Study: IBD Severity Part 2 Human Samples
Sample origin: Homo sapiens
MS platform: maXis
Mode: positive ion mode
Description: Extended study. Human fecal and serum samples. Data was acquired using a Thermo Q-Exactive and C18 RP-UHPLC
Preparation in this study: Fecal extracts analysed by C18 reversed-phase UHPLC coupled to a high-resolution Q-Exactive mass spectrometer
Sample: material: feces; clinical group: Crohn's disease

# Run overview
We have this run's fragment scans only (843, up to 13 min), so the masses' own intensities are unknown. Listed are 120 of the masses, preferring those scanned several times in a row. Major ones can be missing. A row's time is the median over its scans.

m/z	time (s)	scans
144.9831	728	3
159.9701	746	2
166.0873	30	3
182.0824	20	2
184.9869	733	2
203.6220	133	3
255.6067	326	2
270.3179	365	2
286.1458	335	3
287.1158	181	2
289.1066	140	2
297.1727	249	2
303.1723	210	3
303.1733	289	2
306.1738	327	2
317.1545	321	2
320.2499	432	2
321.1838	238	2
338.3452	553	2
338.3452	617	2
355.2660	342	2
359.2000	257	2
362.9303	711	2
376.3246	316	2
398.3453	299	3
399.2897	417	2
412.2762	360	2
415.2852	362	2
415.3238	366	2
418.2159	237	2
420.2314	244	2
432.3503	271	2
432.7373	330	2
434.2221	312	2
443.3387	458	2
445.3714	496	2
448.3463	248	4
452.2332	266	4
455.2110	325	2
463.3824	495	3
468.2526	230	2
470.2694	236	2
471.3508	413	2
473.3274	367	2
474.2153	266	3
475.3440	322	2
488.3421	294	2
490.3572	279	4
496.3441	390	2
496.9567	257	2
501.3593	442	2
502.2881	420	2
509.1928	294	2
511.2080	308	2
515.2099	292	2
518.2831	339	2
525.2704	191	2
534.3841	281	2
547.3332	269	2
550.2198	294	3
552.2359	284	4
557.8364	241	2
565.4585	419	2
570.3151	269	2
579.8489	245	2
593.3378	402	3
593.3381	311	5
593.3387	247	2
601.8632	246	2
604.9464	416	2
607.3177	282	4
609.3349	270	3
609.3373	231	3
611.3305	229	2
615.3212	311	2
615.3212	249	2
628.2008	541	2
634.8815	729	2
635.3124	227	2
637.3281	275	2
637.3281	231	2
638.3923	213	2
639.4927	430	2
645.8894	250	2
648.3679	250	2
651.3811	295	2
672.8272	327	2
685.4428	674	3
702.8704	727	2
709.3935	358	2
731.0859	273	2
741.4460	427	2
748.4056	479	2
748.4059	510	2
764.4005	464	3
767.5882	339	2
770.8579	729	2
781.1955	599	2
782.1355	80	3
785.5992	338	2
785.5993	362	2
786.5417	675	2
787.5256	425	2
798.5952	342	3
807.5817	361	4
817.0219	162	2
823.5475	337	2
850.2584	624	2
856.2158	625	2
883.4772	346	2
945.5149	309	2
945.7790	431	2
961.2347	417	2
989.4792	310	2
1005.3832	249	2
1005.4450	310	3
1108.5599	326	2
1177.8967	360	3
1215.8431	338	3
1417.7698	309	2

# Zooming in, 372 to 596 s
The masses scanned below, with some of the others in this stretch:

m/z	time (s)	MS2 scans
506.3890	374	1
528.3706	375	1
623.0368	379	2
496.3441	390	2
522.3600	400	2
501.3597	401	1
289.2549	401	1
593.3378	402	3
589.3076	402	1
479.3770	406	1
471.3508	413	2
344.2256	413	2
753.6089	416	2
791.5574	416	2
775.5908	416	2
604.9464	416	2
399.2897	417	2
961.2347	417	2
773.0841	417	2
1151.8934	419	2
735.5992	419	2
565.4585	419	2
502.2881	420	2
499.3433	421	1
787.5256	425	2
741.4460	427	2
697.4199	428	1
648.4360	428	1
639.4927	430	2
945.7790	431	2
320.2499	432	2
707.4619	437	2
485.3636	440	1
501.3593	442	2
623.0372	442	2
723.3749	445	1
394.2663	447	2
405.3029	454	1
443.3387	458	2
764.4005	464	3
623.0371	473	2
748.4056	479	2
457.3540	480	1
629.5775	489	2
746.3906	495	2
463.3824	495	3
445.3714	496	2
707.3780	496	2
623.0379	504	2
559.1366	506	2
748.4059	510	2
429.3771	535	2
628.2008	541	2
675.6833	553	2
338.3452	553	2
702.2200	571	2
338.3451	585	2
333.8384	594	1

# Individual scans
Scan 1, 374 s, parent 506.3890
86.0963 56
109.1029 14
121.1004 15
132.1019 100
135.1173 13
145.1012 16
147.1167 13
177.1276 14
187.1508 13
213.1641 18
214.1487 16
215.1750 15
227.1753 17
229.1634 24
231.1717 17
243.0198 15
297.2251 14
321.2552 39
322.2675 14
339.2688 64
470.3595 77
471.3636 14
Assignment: Likely leucinodeoxycholic acid, CC(C)CC(NC(=O)CCC(C)C1CCC2C3CCC4CC(O)CCC4(C)C3CC(O)C12C)C(=O)O or a close isomer (C30H51NO5, [M+H]+). Likely class: Steroids and steroid derivatives.
Peak formulas, by exact mass:
  86.0963 C5H12N+
  121.1004 C9H13+
  132.1019 C6H14NO2+
  135.1173 C10H15+
  145.1012 C11H13+
  147.1167 C11H15+
  177.1276 C12H17O+
  213.1641 C16H21+
  470.3595 C30H48NO3+ (loss of 2 H2O)

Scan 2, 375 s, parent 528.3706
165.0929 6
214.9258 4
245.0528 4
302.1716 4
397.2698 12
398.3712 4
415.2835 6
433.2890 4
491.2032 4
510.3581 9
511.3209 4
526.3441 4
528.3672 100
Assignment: Comes out with scan 1, and the two masses fit one molecule, C30H51NO5, as [M+H]+ there and [M+Na]+ here. The ion is then C30H51NNaO5+.

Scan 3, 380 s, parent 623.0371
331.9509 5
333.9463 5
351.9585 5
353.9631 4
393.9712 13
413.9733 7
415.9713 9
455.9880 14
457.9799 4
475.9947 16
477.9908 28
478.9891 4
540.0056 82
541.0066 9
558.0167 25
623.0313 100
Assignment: Reads as inorganic or metal-containing ion. A better scan would help confirm this.

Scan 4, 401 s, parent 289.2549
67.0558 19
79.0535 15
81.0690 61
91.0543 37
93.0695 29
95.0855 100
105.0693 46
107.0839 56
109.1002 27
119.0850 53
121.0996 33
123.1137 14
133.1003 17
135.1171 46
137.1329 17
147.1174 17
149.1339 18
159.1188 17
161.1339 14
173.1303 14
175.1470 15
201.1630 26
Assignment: Ion formula C20H33O+; adduct and structure open.
Peak formulas, by exact mass:
  79.0535 C6H7+
  81.0690 C6H9+
  91.0543 C7H7+ (loss of C13H26O)
  93.0695 C7H9+ (loss of C13H24O)
  95.0855 C7H11+ (loss of C13H22O)
  105.0693 C8H9+ (loss of C12H24O)
  109.1002 C8H13+ (loss of C12H20O)
  119.0850 C9H11+ (loss of C11H22O)
  133.1003 C10H13+ (loss of C10H20O)
  135.1171 C10H15+ (loss of C10H18O)
  137.1329 C10H17+ (loss of C10H16O)
  147.1174 C11H15+ (loss of C9H18O)
  175.1470 C13H19+ (loss of C7H14O)
  201.1630 C15H21+ (loss of C5H12O)

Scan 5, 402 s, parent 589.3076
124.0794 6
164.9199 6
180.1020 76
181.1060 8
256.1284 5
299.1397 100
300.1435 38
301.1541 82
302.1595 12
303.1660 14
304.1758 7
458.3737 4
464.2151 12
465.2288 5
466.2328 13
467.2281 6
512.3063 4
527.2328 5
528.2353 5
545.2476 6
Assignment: [M+H]+ of C33H40N4O6; a weak lead is C=CC1=C(C)C(Cc2[nH]c(Cc3[nH]c(C=C4NC(=O)C(C)=C4CC)c(C)c3CCC(=O)O)c(CCC(=O)O)c2C)NC1=O or something close to it. Likely class: Tetrapyrroles and derivatives.
Peak formulas, by exact mass:
  180.1020 C10H14NO2+
  256.1284 C11H18N3O4+
  299.1397 C17H19N2O3+
  301.1541 C17H21N2O3+
  303.1660 C12H23N4O5+
  304.1758 C14H26NO6+
  464.2151 C26H30N3O5+ (loss of C7H11NO)
  466.2328 C26H32N3O5+ (loss of C7H9NO)
  467.2281 C25H31N4O5+ (loss of C8H10O)
  528.2353 C32H34NO6+ (loss of CH7N3)

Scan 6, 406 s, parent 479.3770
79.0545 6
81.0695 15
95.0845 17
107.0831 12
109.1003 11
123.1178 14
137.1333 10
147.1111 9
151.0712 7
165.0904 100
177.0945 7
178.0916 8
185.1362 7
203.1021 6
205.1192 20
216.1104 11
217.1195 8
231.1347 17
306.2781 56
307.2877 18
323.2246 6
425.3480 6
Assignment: Best ion formula, uncertain: C29H51O5+.

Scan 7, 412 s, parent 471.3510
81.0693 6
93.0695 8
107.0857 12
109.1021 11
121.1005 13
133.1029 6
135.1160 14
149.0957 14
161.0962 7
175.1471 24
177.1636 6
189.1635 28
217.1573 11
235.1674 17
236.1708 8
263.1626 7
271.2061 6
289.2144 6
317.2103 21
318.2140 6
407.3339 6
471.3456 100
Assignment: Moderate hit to enoxolone, CC1(C(=O)O)CCC2(C)CCC3(C)C(=CC(=O)C4C5(C)CCC(O)C(C)(C)C5CCC43C)C2C1; C30H46O4 as [M+H]+. The formula is firmer than the structure. Ambiguous: CC1(C(=O)O)CCC2(C)CCC3(C)C(=C2C1)CC(=O)C1C2(C)CCC(O)C(C)(C)C2CCC13C fits too. Class: Prenol lipids.
Peak formulas, by exact mass:
  81.0693 C6H9+
  93.0695 C7H9+
  107.0857 C8H11+
  121.1005 C9H13+
  135.1160 C10H15+
  149.0957 C10H13O+
  175.1471 C13H19+
  177.1636 C13H21+
  189.1635 C14H21+
  217.1573 C15H21O+
  263.1626 C16H23O3+
  271.2061 C19H27O+
  317.2103 C20H29O3+ (loss of C10H18O)
  471.3456 C30H47O4+ (precursor)

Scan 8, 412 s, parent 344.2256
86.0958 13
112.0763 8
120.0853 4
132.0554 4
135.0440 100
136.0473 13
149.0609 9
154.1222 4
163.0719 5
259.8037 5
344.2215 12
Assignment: C21H30NO3+; most likely C21H29NO3 as [M+H]+. No structure assigned. Likely class: Benzodioxoles. A better scan would help confirm this.
Peak formulas, by exact mass:
  86.0958 C5H12N+
  112.0763 C6H10NO+
  135.0440 C8H7O2+
  154.1222 C9H16NO+ (loss of C12H14O2)
  344.2215 C21H30NO3+ (precursor)

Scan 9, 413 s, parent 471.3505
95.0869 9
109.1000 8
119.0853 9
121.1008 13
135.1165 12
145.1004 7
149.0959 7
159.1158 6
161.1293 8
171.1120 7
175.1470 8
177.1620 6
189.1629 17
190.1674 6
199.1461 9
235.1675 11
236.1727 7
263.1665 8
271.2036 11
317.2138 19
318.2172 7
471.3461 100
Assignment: Ion formula C30H47O4+; adduct and structure open. A better scan would help confirm this.

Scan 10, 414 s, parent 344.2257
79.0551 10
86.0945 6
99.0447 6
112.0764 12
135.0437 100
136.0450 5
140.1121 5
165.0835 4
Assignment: C21H30NO3+; most likely C21H29NO3 as [M+H]+. No structure assigned. A better scan would help confirm this.
Peak formulas, by exact mass:
  99.0447 C5H7O2+
  112.0764 C6H10NO+
  135.0437 C8H7O2+

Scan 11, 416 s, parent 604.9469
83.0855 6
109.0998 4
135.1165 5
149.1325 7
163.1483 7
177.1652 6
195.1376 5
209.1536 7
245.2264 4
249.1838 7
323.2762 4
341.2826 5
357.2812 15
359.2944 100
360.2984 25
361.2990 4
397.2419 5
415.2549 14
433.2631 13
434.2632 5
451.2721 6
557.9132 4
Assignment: Small ions: 163.1483 C12H19+, 149.1325 C11H17+, 83.0855 C6H11+.

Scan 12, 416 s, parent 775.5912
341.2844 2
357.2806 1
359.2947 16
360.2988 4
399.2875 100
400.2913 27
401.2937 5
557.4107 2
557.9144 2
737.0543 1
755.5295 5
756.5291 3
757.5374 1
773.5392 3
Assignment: Likely Lithocholic acid, CC(CCC(=O)O)C1CCC2C3CCC4CC(O)CCC4(C)C3CCC12C or a close isomer (C24H40O3, [2M+Na]+). Likely class: Steroids and steroid derivatives. Another ion of the same compound would help confirm this.
Peak formulas, by exact mass:
  359.2947 C24H39O2+

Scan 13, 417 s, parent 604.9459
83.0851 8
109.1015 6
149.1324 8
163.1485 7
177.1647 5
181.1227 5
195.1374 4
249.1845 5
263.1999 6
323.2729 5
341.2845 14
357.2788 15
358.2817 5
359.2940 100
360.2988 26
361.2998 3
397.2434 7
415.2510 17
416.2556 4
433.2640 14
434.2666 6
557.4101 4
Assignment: Small ions: 163.1485 C12H19+, 149.1324 C11H17+, 109.1015 C8H13+, 83.0851 C6H11+.

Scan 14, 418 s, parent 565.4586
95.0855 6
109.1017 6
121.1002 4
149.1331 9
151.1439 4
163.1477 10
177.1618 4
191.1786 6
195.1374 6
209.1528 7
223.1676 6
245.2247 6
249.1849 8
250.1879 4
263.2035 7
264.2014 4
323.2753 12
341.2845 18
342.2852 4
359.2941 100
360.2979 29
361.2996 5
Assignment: Small ions: 163.1477 C12H19+, 109.1017 C8H13+, 95.0855 C7H11+.

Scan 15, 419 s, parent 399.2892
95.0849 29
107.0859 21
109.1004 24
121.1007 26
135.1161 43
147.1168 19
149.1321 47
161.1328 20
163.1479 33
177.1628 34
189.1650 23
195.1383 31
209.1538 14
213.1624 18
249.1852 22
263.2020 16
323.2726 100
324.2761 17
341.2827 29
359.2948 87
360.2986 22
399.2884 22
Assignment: Comes out with scan 12, and the two masses fit one molecule, C24H40O3, as [2M+Na]+ there and [M+Na]+ here. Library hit: Lithocholic acid; C24H40O3; [M+Na]+; CC(CCC(=O)O)C1CCC2C3CCC4CC(O)CCC4(C)C3CCC12C. A positional isomer or stereoisomer could give the same spectrum. Class: Steroids and steroid derivatives.
Peak formulas, by exact mass:
  95.0849 C7H11+
  107.0859 C8H11+
  109.1004 C8H13+
  121.1007 C9H13+
  135.1161 C10H15+
  147.1168 C11H15+
  149.1321 C11H17+
  161.1328 C12H17+
  163.1479 C12H19+
  177.1628 C13H21+
  195.1383 C12H19O2+
  209.1538 C13H21O2+ (loss of C11H19NaO)
  213.1624 C16H21+
  249.1852 C16H25O2+ (loss of C8H15NaO)
  323.2726 C24H35+
  341.2827 C24H37O+
  359.2948 C24H39O2+ (loss of HNaO)
  399.2884 C24H40NaO3+ (precursor)

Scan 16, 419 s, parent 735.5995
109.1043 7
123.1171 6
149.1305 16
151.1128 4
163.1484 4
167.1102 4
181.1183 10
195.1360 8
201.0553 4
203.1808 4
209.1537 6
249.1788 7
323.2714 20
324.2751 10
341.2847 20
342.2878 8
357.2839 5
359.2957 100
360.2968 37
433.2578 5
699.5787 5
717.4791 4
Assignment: Best ion formula, uncertain: C48H79O5+. A better scan would help confirm this.

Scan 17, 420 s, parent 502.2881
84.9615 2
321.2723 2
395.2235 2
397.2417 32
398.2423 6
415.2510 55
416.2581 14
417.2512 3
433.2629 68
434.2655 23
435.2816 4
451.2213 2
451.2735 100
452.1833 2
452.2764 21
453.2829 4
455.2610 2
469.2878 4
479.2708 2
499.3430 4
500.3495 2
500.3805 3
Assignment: Ranked ion formulas (unconfirmed): C25H44NO7S+, score 0.32.

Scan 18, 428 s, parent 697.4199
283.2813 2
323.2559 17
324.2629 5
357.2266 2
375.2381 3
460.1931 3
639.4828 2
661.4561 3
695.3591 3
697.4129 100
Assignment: Ranked ion formulas (unconfirmed): C35H62NaO12+, score 0.30.

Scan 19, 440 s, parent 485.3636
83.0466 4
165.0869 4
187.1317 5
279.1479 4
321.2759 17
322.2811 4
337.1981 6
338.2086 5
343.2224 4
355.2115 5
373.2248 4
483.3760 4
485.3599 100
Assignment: Best ion formula, uncertain: C29H50NaO4+. Another ion of the same compound would help confirm this.

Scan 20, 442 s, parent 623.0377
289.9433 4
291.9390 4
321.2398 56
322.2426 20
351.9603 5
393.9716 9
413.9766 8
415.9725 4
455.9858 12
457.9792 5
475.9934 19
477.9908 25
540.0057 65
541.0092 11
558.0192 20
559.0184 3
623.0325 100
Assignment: Reads as inorganic or metal-containing ion. A better scan would help confirm this.

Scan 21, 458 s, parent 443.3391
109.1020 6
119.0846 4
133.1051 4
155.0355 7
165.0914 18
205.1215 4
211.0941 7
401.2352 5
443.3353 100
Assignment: Small ions: 165.0914 C10H13O2+, 119.0846 C9H11+.

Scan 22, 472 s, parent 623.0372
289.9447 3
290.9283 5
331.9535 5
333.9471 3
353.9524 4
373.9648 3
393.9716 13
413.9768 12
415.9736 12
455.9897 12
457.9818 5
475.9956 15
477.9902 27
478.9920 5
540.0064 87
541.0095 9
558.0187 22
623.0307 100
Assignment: Reads as inorganic or metal-containing ion. A better scan would help confirm this.

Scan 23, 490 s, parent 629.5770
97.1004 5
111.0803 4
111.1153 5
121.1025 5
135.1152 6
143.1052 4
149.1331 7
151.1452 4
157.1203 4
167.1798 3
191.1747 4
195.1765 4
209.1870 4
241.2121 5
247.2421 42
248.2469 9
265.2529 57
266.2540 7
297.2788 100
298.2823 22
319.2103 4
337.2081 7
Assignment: Best ion formula, uncertain: C38H77O6+. Another ion of the same compound would help confirm this.
Peak formulas, by exact mass:
  97.1004 C7H13+
  149.1331 C11H17+
  247.2421 C18H31+
  265.2529 C18H33O+
  297.2788 C19H37O2+
  319.2103 C16H31O6+

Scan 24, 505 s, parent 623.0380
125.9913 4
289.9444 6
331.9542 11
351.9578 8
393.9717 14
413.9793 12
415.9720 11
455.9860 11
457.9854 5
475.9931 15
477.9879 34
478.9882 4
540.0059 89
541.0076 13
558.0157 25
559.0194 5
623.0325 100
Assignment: Reads as inorganic or metal-containing ion. A better scan would help confirm this.

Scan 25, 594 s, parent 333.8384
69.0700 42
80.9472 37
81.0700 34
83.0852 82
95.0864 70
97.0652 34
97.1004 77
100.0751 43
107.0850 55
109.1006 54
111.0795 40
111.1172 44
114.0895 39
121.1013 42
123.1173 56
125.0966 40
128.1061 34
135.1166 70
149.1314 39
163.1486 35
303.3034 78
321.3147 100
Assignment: Small ions: 125.0966 C8H13O+, 123.1173 C9H15+, 121.1013 C9H13+, 111.1172 C8H15+, 109.1006 C8H13+, 107.0850 C8H11+, 97.1004 C7H13+, 97.0652 C6H9O+, 83.0852 C6H11+, 81.0700 C6H9+, 69.0700 C5H9+.

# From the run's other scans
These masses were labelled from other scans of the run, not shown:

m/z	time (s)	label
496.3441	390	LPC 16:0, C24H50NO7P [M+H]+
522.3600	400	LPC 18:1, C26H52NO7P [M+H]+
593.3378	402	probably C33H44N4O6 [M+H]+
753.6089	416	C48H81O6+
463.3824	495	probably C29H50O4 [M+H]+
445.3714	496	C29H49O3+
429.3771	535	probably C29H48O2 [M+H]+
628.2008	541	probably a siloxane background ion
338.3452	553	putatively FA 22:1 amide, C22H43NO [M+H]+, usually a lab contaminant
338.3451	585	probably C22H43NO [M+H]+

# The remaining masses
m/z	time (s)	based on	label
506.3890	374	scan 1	likely leucinodeoxycholic acid or an isomer, C30H51NO5 [M+H]+
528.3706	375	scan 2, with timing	probably [M+Na]+ of the molecule that gives 506.3890 (likely leucinodeoxycholic acid or an isomer)
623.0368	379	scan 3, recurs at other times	probably an inorganic or metal-containing ion (perhaps background, or a peak's tail)
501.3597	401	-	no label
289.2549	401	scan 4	C20H33O+
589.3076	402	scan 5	tentatively C=CC1=C(C)C(Cc2[nH]c(Cc3[nH]c(C=C4NC(=O)C(C)=C4CC)c(C)c3CCC(=O)O)c(CCC(=O)O)c2C)NC1=O or an isomer, C33H40N4O6 [M+H]+
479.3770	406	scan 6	tentatively C29H51O5+
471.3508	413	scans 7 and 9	tentatively enoxolone or an isomer, C30H46O4 [M+H]+
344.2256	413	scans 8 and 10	probably C21H29NO3 [M+H]+
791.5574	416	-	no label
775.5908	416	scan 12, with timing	probably [2M+Na]+ of the molecule that gives 399.2897 (putatively Lithocholic acid)
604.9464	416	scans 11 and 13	no label
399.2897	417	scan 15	putatively Lithocholic acid, C24H40O3 [M+Na]+
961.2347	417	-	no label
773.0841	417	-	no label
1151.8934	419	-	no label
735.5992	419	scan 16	tentatively C48H79O5+
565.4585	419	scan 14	no label
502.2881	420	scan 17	no label
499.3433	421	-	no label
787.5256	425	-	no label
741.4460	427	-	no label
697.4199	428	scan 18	no label
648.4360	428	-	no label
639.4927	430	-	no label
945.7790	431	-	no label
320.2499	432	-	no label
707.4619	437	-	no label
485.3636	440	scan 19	tentatively C29H50NaO4+
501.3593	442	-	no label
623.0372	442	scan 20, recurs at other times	probably an inorganic or metal-containing ion (perhaps background, or a peak's tail)
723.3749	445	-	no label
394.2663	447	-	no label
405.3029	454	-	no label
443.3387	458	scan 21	no label
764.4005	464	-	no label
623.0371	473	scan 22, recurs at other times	probably an inorganic or metal-containing ion (perhaps background, or a peak's tail)
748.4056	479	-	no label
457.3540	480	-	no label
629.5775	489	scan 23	tentatively C38H77O6+
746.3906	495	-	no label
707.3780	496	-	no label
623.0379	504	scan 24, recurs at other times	probably an inorganic or metal-containing ion (perhaps background, or a peak's tail)
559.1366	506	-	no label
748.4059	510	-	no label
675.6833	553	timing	probably [2M+H]+ of the molecule that gives 338.3452 (putatively FA 22:1 amide), usually a lab contaminant
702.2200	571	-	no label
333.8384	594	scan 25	no label

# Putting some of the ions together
- At 374 s, 2 masses probably come from one molecule, likely leucinodeoxycholic acid or an isomer (C30H51NO5): 506.3890 [M+H]+ and 528.3706 [M+Na]+.
- At 417 s, 2 masses probably come from one molecule, putatively Lithocholic acid (C24H40O3): 399.2897 [M+Na]+ and 775.5908 [2M+Na]+.
- At 553 s, 2 masses probably come from one molecule, putatively FA 22:1 amide (C22H43NO), usually a lab contaminant: 338.3452 [M+H]+ and 675.6833 [2M+H]+.